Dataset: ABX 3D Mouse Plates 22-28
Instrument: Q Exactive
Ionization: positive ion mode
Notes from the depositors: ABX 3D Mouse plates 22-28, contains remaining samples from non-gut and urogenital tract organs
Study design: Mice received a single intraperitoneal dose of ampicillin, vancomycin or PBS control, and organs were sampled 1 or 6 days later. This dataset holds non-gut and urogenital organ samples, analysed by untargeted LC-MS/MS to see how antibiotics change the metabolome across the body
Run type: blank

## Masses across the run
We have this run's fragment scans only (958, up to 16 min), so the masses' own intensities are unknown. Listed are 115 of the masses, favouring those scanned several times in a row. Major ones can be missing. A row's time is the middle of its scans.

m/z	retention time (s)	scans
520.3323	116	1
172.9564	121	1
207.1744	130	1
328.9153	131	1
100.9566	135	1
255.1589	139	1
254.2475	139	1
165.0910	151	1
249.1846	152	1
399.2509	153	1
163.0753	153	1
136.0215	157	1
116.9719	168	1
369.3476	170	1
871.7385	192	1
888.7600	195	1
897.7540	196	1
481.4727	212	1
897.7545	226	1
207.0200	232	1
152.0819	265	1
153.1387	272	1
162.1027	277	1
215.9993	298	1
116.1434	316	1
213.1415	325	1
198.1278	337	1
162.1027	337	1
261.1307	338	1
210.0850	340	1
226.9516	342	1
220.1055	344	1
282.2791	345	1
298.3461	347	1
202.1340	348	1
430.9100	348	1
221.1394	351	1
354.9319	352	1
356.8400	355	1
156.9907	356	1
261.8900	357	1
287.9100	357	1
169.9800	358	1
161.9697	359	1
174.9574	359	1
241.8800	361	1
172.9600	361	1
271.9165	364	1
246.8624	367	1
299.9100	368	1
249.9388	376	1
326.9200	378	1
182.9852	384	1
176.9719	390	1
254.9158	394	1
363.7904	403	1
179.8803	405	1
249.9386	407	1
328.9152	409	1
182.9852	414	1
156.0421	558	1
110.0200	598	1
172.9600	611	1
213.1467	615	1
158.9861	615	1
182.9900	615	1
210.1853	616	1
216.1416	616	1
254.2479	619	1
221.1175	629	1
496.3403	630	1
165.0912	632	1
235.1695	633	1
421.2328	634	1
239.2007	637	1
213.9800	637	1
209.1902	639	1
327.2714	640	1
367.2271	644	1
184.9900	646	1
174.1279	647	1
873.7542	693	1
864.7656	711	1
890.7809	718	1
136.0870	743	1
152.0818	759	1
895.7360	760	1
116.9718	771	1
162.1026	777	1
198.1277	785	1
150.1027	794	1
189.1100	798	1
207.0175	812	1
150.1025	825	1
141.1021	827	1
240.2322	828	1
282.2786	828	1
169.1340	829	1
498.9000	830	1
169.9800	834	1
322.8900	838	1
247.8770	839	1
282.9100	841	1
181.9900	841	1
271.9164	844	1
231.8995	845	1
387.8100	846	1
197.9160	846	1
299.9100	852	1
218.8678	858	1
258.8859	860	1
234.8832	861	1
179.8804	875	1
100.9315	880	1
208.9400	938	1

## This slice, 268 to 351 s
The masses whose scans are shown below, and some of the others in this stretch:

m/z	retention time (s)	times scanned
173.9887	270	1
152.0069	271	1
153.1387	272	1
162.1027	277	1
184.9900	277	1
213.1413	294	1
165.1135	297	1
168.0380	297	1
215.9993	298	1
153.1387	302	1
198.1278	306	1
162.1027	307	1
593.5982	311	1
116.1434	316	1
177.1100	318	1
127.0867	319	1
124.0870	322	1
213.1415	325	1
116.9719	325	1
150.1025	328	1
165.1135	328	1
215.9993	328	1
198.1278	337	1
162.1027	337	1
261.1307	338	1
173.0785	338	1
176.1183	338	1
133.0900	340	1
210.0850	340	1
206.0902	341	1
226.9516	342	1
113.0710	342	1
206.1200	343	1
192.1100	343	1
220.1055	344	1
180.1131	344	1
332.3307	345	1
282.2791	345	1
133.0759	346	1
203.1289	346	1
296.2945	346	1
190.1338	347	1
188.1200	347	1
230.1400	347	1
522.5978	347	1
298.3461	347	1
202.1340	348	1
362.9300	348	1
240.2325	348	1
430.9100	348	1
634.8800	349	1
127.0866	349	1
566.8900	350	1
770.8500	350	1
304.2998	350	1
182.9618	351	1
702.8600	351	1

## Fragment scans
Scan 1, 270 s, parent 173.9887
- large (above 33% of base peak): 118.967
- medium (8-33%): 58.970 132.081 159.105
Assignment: Likely inorganic or metal-containing ion. Estimated probability 0.65.

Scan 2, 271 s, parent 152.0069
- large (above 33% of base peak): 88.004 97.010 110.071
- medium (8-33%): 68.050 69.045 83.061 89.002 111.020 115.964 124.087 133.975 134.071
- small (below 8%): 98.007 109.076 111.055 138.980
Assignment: Unknown.

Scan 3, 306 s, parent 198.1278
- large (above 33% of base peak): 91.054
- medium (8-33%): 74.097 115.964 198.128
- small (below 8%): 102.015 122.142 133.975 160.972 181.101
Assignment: The ion is C14H16N+. Estimated probability 1.00.
Peaks: 198.128 C14H16N+ precursor; 181.101 C14H13+ (NH3 lost); 91.054 C7H7+ (C7H9N lost)

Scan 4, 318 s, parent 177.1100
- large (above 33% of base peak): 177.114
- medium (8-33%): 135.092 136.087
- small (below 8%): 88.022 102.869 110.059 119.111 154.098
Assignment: No annotation.

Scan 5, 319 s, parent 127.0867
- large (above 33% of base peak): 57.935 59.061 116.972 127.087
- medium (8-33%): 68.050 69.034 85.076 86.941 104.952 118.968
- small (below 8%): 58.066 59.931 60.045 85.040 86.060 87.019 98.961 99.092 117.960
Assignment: Likely formula C6H10N2O ([M+H]+, ion C6H11N2O+).

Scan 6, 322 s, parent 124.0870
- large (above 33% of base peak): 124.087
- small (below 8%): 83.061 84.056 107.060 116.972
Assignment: The ion is C6H10N3+. Estimated probability 1.00.
Peaks: 124.087 C6H10N3+ precursor; 107.060 C6H7N2+ (NH3 lost); 84.056 C3H6N3+ (C3H4 lost); 83.061 C4H7N2+ (C2H3N lost)

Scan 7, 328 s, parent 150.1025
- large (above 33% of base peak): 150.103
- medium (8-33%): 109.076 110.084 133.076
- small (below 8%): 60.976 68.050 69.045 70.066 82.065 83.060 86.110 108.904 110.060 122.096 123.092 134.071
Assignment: The ion is C8H12N3+. Estimated probability 1.00.
Peaks: 150.103 C8H12N3+ precursor; 134.071 C7H8N3+ (CH4 lost); 133.076 C8H9N2+ (NH3 lost); 123.092 C7H11N2+ (HCN lost); 109.076 C6H9N2+ (C2H3N lost); 83.060 C4H7N2+ (C4H5N lost); 82.065 C5H8N+ (C3H4N2 lost); 70.066 C4H8N+ (C4H4N2 lost); 69.045 C3H5N2+ (C5H7N lost); 68.050 C4H6N+ (C4H6N2 lost)

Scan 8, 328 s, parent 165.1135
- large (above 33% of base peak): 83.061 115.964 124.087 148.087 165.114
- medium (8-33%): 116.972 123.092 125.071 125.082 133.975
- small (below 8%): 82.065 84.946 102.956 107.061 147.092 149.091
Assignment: The ion is C8H13N4+. Estimated probability 1.00.
Peaks: 165.114 C8H13N4+ precursor; 148.087 C8H10N3+ (NH3 lost); 125.082 C5H9N4+ (C3H4 lost); 124.087 C6H10N3+ (C2H3N lost); 123.092 C7H11N2+ (CH2N2 lost); 83.061 C4H7N2+ (C4H6N2 lost)

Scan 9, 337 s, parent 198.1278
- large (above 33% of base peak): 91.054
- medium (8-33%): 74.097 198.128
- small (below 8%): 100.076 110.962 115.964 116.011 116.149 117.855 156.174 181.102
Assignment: The ion is C14H16N+. Estimated probability 1.00.
Peaks: 198.128 C14H16N+ precursor; 181.102 C14H13+ (NH3 lost); 91.054 C7H7+ (C7H9N lost)

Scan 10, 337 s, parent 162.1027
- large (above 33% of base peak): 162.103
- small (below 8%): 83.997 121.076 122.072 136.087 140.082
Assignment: The ion is C9H12N3+. Estimated probability 0.99.
Peaks: 162.103 C9H12N3+ precursor; 136.087 C7H10N3+ (C2H2 lost); 122.072 C6H8N3+ (C3H4 lost); 121.076 C7H9N2+ (C2H3N lost)

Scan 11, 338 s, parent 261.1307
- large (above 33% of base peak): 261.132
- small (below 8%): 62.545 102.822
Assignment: The ion is C10H22NaO6+. Another ion of the same compound would help confirm this.

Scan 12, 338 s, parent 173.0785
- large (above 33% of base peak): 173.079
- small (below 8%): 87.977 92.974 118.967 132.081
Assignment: Likely inorganic or metal-containing ion. This scan alone may not settle the call. Estimated probability 0.61.

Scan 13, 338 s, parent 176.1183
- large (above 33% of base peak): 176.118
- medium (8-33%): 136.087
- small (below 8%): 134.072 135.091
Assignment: The ion is C10H14N3+. Estimated probability 0.99.
Peaks: 176.118 C10H14N3+ precursor; 136.087 C7H10N3+ (C3H4 lost); 135.091 C8H11N2+ (C2H3N lost); 134.072 C7H8N3+ (C3H6 lost)

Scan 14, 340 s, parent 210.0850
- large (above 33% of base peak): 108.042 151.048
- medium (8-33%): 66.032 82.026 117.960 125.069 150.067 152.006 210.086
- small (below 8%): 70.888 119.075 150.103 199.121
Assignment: Ion formula probably C7H13N3NaO3+. Estimated probability 0.77.
Structure candidates for C7H13N3O3 [M+Na]+, most likely first: 0.17 CC(=O)NC(=O)NC(C)NC(C)=O (in silico); 0.83 none of these
Peaks: 210.086 C7H13N3NaO3+ precursor; 152.006 C3H3N3NaO3+ (C4H10 lost); 151.048 C5H8N2NaO2+ (C2H5NO lost); 150.067 C7H8N3O+; 125.069 C4H10N2NaO+ (C3H3NO2 lost); 108.042 C4H7NNaO+ (C3H6N2O2 lost); 82.026 C2H5NNaO+ (C5H8N2O2 lost); 66.032 C2H5NNa+ (C5H8N2O3 lost)

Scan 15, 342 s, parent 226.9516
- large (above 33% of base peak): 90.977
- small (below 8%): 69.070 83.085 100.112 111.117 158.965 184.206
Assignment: Likely salt cluster ion. Estimated probability 0.97.

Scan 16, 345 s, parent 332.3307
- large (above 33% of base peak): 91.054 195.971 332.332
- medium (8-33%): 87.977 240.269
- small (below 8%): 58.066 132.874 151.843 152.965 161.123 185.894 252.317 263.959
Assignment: The ion is C23H42N+. This scan alone may not settle the call.

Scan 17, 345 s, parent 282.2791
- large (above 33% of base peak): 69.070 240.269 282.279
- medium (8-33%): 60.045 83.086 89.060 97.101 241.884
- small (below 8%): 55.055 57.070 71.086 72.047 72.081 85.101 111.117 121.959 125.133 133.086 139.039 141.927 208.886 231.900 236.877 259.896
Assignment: The ion is C18H36NO+. Estimated probability 1.00.
Structure candidates, most likely first: 0.26 N-[(E)-hexadec-2-enyl]acetamide, CCCCCCCCCCCCCC=CCNC(C)=O as [M+H]+; 0.08 N-[(2S,3R)-3-hydroxyhexadecan-2-yl]acetamide, CCCCCCCCCCCCCC(O)C(C)NC(C)=O as [M+H-H2O]+; 0.66 none of these
Peaks: 282.279 C18H36NO+ precursor; 240.269 C16H34N+ (C2H2O lost); 125.133 C9H17+ (C9H19NO lost); 111.117 C8H15+ (C10H21NO lost); 97.101 C7H13+ (C11H23NO lost); 85.101 C6H13+ (C12H23NO lost); 83.086 C6H11+ (C12H25NO lost); 72.081 C4H10N+; 71.086 C5H11+; 69.070 C5H9+; 60.045 C2H6NO+; 57.070 C4H9+; 55.055 C4H7+

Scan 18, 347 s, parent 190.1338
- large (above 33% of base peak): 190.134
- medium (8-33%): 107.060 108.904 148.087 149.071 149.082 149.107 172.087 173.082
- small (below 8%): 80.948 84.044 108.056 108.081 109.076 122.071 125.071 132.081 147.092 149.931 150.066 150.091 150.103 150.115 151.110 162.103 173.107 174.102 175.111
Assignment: Ion formula probably C11H16N3+. The call may need more than this one scan. Estimated probability 0.63.
Peaks: 190.134 C11H16N3+ precursor; 174.102 C10H12N3+ (CH4 lost); 173.107 C11H13N2+ (NH3 lost); 162.103 C9H12N3+ (C2H4 lost); 151.110 C8H13N3+•; 150.115 C9H14N2+•; 150.103 C8H12N3+ (C3H4 lost); 149.107 C9H13N2+ (C2H3N lost); 148.087 C8H10N3+ (C3H6 lost); 147.092 C9H11N2+ (C2H5N lost); 132.081 C9H10N+ (C2H6N2 lost); 122.071 C6H8N3+ (C5H8 lost); 109.076 C6H9N2+ (C5H7N lost); 108.081 C7H10N+ (C4H6N2 lost); 108.056 C5H6N3+ (C6H10 lost); 107.060 C6H7N2+ (C5H9N lost)

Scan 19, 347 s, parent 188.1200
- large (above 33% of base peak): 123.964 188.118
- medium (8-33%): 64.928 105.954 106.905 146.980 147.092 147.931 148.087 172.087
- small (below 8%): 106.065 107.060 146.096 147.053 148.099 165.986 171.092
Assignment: Unassigned.

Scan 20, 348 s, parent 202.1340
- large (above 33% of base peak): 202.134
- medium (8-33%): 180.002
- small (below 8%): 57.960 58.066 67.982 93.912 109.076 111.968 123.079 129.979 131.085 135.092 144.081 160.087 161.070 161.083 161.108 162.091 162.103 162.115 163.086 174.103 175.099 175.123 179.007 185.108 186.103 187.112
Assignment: The ion is C12H16N3+. Estimated probability 0.98.
Peaks: 202.134 C12H16N3+ precursor; 186.103 C11H12N3+ (CH4 lost); 185.108 C12H13N2+ (NH3 lost); 175.123 C11H15N2+ (HCN lost); 174.103 C10H12N3+ (C2H4 lost); 162.115 C10H14N2+•; 162.103 C9H12N3+ (C3H4 lost); 161.108 C10H13N2+ (C2H3N lost); 160.087 C9H10N3+ (C3H6 lost); 144.081 C10H10N+ (C2H6N2 lost); 135.092 C8H11N2+ (C4H5N lost); 131.085 C10H11+ (C2H5N3 lost); 123.079 C6H9N3+•; 109.076 C6H9N2+ (C6H7N lost); 58.066 C3H8N+ (C9H8N2 lost)

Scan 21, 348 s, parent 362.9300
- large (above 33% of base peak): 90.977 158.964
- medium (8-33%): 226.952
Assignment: Likely salt cluster ion. Estimated probability 0.97.

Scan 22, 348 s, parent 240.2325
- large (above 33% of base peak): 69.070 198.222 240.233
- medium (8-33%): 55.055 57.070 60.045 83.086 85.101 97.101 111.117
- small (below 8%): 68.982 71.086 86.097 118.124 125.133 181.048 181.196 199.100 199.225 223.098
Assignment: The ion is C15H30NO+. Estimated probability 1.00.
Peaks: 240.233 C15H30NO+ precursor; 198.222 C13H28N+ (C2H2O lost); 181.196 C13H25+ (C2H5NO lost); 125.133 C9H17+ (C6H13NO lost); 111.117 C8H15+ (C7H15NO lost); 97.101 C7H13+ (C8H17NO lost); 85.101 C6H13+ (C9H17NO lost); 83.086 C6H11+ (C9H19NO lost); 71.086 C5H11+ (C10H19NO lost); 69.070 C5H9+ (C10H21NO lost); 60.045 C2H6NO+ (C13H24 lost); 57.070 C4H9+ (C11H21NO lost); 55.055 C4H7+ (C11H23NO lost)

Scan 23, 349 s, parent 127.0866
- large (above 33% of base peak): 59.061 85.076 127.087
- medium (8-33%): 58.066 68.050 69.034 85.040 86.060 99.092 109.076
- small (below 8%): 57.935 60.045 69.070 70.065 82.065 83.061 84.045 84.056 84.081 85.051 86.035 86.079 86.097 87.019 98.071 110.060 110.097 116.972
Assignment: The ion is C6H11N2O+. Estimated probability 1.00.
Peaks: 127.087 C6H11N2O+ precursor; 110.060 C6H8NO+ (NH3 lost); 109.076 C6H9N2+ (H2O lost); 99.092 C5H11N2+ (CO lost); 86.060 C4H8NO+ (C2H3N lost); 85.076 C4H9N2+ (C2H2O lost); 85.040 C3H5N2O+ (C3H6 lost); 84.045 C4H6NO+ (C2H5N lost); 82.065 C5H8N+ (CH3NO lost); 69.070 C5H9+ (CH2N2O lost); 69.034 C4H5O+ (C2H6N2 lost); 68.050 C4H6N+ (C2H5NO lost); 60.045 C2H6NO+ (C4H5N lost); 59.061 C2H7N2+ (C4H4O lost); 58.066 C3H8N+ (C3H3NO lost)

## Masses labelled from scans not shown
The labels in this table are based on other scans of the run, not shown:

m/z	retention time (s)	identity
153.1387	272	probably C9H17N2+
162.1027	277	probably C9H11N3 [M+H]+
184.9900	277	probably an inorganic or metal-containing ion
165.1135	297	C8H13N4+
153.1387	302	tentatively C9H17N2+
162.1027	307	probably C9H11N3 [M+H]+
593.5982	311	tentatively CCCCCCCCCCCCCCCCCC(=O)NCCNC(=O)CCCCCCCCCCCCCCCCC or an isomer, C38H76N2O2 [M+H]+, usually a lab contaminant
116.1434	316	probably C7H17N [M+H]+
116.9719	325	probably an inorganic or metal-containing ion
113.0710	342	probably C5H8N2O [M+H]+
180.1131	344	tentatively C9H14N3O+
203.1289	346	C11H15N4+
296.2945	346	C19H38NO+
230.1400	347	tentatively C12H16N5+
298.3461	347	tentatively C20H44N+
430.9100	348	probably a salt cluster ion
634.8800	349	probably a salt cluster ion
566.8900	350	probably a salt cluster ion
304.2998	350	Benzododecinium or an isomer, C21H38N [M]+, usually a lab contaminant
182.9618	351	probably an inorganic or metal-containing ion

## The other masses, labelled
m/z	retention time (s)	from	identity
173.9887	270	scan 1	probably an inorganic or metal-containing ion
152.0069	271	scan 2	unlabelled
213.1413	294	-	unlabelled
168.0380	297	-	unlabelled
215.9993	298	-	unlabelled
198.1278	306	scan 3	C14H16N+
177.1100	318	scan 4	unlabelled
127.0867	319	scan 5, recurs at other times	probably C6H10N2O [M+H]+ (perhaps background, or a peak's tail)
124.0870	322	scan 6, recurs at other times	C6H10N3+ (perhaps background, or a peak's tail)
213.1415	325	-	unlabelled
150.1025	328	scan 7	C8H12N3+
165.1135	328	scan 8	C8H13N4+
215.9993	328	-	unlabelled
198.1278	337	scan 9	C14H16N+
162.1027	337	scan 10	C9H12N3+
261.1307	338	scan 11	probably C10H22NaO6+
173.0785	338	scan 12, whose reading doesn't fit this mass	unlabelled
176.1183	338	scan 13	C10H14N3+
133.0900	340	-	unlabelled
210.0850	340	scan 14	tentatively C7H13N3NaO3+
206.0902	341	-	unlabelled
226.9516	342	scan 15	probably a salt cluster ion
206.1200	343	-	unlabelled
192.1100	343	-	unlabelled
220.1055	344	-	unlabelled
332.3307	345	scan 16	probably C23H42N+
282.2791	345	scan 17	C18H36NO+
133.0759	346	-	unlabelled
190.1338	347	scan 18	tentatively C11H16N3+
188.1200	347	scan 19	unlabelled
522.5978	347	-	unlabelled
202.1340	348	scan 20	C12H16N3+
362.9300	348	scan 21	probably a salt cluster ion
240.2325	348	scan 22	C15H30NO+
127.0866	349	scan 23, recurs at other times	C6H11N2O+ (perhaps background, or a peak's tail)
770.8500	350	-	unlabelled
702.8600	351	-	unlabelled